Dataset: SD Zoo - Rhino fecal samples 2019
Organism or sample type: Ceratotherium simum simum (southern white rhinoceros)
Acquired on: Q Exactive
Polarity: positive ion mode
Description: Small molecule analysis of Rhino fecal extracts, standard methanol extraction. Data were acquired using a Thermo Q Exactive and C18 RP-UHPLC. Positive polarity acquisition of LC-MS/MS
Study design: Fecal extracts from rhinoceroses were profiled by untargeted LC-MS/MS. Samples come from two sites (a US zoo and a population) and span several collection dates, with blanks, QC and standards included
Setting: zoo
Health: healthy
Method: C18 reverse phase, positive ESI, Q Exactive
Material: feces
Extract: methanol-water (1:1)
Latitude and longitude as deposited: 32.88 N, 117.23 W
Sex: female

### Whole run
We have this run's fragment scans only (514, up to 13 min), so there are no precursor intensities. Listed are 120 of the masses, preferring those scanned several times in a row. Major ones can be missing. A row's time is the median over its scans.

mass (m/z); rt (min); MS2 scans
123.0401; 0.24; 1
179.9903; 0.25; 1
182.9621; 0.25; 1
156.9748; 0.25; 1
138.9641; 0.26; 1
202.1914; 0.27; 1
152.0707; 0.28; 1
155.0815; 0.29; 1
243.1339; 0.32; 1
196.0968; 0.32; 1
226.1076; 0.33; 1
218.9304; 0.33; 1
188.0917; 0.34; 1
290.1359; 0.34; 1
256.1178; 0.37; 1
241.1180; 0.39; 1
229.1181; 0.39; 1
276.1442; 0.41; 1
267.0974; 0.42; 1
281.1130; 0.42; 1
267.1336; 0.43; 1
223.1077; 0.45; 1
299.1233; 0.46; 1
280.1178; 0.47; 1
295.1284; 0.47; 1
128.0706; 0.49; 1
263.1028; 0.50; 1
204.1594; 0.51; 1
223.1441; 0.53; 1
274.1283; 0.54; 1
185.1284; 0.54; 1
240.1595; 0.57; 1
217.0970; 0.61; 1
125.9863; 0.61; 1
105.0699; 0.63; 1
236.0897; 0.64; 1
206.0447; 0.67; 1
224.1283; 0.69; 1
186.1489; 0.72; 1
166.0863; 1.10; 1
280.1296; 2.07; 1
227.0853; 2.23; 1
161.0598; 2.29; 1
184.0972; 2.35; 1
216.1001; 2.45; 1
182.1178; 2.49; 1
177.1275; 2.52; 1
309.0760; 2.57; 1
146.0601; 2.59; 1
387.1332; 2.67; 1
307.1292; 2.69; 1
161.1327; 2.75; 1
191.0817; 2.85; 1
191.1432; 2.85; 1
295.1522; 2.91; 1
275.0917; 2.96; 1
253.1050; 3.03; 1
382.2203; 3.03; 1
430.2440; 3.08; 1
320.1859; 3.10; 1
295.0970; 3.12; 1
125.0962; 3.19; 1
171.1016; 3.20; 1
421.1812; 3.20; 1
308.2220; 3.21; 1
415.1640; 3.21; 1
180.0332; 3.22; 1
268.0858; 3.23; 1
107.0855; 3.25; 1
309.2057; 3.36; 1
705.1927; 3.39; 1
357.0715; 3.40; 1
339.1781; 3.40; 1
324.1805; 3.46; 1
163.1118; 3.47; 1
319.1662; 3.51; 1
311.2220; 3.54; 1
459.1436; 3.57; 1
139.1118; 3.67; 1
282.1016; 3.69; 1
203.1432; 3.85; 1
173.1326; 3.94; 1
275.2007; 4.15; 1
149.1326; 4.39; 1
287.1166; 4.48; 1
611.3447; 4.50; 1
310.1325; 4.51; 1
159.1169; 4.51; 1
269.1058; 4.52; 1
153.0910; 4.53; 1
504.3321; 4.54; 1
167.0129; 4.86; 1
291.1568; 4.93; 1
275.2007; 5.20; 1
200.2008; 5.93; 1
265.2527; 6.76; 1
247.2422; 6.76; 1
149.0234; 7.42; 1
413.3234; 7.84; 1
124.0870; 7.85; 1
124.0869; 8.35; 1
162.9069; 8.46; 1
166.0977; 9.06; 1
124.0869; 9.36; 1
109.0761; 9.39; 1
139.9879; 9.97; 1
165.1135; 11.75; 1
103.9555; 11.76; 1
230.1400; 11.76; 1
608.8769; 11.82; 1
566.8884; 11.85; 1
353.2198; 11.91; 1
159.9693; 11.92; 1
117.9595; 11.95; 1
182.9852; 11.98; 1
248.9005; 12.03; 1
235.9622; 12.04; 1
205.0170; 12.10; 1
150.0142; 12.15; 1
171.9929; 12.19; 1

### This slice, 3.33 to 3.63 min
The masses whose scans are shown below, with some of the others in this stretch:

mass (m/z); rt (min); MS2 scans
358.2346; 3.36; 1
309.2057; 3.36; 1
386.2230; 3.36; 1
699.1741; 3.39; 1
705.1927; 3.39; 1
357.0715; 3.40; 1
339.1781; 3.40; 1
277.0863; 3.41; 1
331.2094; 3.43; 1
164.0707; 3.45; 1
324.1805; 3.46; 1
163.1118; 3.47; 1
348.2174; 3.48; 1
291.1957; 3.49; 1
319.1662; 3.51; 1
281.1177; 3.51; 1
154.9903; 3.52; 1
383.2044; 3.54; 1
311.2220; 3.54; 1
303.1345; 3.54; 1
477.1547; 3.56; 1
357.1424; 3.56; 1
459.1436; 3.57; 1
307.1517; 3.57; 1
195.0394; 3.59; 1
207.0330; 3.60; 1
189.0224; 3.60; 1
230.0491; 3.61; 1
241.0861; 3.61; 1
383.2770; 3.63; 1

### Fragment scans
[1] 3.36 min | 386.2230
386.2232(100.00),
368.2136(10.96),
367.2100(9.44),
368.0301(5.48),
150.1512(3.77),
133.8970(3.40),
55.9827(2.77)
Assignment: Ion formula probably C25H28N3O+. This scan alone may not settle the call.

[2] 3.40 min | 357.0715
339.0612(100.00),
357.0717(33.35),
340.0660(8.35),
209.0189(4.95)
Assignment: Precursor loses H2O to 339.0612. Candidate ion formulas, none certain: C14H19ClNaO7+, score 0.59. If right, neutral C14H19ClO7, [M+Na]+. Assuming C14H19ClNaO7+: assigned ions: 339.0612 C14H17ClNaO6+, 209.0189 C5H11ClNaO5+. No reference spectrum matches.

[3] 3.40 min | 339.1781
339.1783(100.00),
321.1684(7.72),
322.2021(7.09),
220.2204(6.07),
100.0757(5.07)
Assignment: Ion formula probably C16H28NaO6+. This scan alone may not settle the call.

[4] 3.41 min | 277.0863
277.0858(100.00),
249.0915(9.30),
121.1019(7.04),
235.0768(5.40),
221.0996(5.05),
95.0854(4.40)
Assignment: Ion formula probably C18H13O3+.

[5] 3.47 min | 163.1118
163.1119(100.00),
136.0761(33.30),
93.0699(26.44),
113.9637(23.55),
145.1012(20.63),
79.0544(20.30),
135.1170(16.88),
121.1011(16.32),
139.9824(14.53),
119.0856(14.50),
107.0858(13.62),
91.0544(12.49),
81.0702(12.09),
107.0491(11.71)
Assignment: Ion formula C11H15O+; adduct and structure open.
Fragment ions: 79.0544: C6H7+ (loss of C5H8O); 81.0702: C6H9+ (loss of C5H6O); 91.0544: C7H7+ (loss of C4H8O); 93.0699: C7H9+ (loss of C4H6O); 107.0491: C7H7O+ (loss of C4H8); 107.0858: C8H11+ (loss of C3H4O); 119.0856: C9H11+ (loss of C2H4O); 121.1011: C9H13+ (loss of C2H2O); 135.1170: C10H15+ (loss of CO); 145.1012: C11H13+ (loss of H2O); 163.1119: precursor

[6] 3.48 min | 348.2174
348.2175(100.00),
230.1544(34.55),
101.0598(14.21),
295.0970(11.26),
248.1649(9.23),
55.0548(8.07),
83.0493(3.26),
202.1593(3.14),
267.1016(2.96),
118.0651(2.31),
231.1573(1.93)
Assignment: Ion formula probably C20H30NO4+.
Fragment ions: 55.0548: C4H7+; 83.0493: C5H7O+; 101.0598: C5H9O2+; 118.0651: C8H8N+; 202.1593: C14H20N+ (loss of C6H10O4); 230.1544: C15H20NO+ (loss of C5H10O3); 248.1649: C15H22NO2+ (loss of C5H8O2); 348.2175: precursor
Structure candidates for C20H30NO4 [M]+, most likely first: O=C(O)CCCCCCCC=Cc1cccc[n+]1CCCCC(=O)O (in silico) 13%; O=C(O)CCCCCCCC=Cc1ccc[n+](CCCCC(=O)O)c1 (in silico) 4%; something else 83%

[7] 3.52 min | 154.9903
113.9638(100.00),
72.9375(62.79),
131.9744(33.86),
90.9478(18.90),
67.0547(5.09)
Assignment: Reads as inorganic or metal-containing ion.

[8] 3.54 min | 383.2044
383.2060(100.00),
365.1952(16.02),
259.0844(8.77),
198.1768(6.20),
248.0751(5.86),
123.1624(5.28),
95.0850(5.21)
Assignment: Ion formula probably C18H32NaO7+. This scan alone may not settle the call.

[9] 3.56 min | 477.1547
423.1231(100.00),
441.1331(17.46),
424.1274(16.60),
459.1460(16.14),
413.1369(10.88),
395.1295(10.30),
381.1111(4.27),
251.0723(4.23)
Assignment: Likely formula C27H24O8 ([M+H]+, ion C27H25O8+).
Fragment ions: 423.1231: C27H19O5+ (loss of 3 H2O); 441.1331: C27H21O6+ (loss of 2 H2O)

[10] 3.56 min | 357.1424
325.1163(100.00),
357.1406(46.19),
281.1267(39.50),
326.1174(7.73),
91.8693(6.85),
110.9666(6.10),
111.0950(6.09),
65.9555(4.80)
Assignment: Likely formula C17H22N2O5 ([M+Na]+, ion C17H22N2NaO5+). Class: Carboxylic acids and derivatives.
Fragment ions: 281.1267: C15H18N2NaO2+ (loss of C2H4O3); 325.1163: C16H18N2NaO4+ (loss of CH4O); 357.1406: precursor

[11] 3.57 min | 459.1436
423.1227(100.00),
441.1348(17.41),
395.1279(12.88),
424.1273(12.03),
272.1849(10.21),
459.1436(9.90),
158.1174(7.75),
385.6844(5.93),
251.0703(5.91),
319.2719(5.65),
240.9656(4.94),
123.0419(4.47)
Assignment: Comes out with scan 9, and the two masses fit one molecule, C27H24O8, as [M+H]+ there and [M+H-H2O]+ here. That would make the ion C27H23O7+.
Fragment ions: 251.0703: C16H11O3+; 395.1279: C26H19O4+ (loss of CH2O2 + H2O); 423.1227: C27H19O5+ (loss of 2 H2O); 441.1348: C27H21O6+ (loss of H2O); 459.1436: precursor

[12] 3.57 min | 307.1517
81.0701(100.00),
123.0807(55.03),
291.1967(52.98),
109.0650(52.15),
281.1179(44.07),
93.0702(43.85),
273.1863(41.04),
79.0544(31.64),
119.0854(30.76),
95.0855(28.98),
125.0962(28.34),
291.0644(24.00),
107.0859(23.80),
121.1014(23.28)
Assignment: Ion formula probably C15H24NaO5+.
Fragment ions: 79.0544: C6H7+; 81.0701: C6H9+; 93.0702: C7H9+; 95.0855: C7H11+; 107.0859: C8H11+; 109.0650: C7H9O+ (loss of C8H15NaO4); 119.0854: C9H11+ (loss of C6H13NaO5); 121.1014: C9H13+ (loss of C6H11NaO5); 123.0807: C8H11O+ (loss of C7H13NaO4); 125.0962: C8H13O+ (loss of C7H11NaO4)

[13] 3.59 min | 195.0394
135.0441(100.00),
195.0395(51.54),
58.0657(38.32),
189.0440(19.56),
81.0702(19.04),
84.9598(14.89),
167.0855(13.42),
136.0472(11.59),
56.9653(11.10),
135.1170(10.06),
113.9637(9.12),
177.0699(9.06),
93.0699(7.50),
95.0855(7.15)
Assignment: Formula: undetermined. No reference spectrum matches.

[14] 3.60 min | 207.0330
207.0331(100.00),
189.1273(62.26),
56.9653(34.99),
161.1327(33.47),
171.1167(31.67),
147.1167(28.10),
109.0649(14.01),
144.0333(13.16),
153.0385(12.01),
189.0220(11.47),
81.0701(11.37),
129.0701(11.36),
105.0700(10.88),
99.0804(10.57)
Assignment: Precursor loses H2O to 189.0220. Small ions: 109.0649 C7H9O+, 99.0804 C6H11O+, 81.0701 C6H9+. Formula: undetermined. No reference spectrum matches.

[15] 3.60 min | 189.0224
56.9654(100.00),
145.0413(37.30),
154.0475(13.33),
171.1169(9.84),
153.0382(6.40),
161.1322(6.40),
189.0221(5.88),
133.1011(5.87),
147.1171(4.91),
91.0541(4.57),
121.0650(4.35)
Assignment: Formula: undetermined. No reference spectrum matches.

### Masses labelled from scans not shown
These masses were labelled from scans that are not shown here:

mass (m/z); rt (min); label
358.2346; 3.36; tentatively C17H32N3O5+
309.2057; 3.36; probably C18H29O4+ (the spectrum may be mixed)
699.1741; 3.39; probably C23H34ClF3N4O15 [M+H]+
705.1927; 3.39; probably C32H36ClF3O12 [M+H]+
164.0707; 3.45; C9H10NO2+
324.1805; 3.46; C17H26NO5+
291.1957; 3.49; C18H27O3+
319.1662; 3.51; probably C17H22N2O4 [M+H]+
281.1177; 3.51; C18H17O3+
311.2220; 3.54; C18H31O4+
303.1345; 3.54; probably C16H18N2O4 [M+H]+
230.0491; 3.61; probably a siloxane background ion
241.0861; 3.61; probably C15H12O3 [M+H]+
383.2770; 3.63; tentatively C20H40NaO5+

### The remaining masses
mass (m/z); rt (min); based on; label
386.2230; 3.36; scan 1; tentatively C25H28N3O+
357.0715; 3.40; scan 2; unknown
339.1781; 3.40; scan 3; tentatively C16H28NaO6+
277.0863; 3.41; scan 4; tentatively C18H13O3+
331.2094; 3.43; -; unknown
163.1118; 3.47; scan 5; C11H15O+
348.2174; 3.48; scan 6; tentatively C20H30NO4+
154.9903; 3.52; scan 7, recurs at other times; probably an inorganic or metal-containing ion (perhaps background, or a peak's tail)
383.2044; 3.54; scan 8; tentatively C18H32NaO7+
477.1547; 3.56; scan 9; probably C27H24O8 [M+H]+
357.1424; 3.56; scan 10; probably C17H22N2O5 [M+Na]+
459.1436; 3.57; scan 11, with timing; probably [M+H-H2O]+ of the molecule that gives 477.1547 (C27H24O8)
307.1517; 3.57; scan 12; tentatively C15H24NaO5+
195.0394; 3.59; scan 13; unknown
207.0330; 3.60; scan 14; unknown
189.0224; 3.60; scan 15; unknown

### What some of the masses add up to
- At 3.56 min, 2 masses probably come from one molecule, C27H24O8: 477.1547 [M+H]+ and 459.1436 [M+H-H2O]+.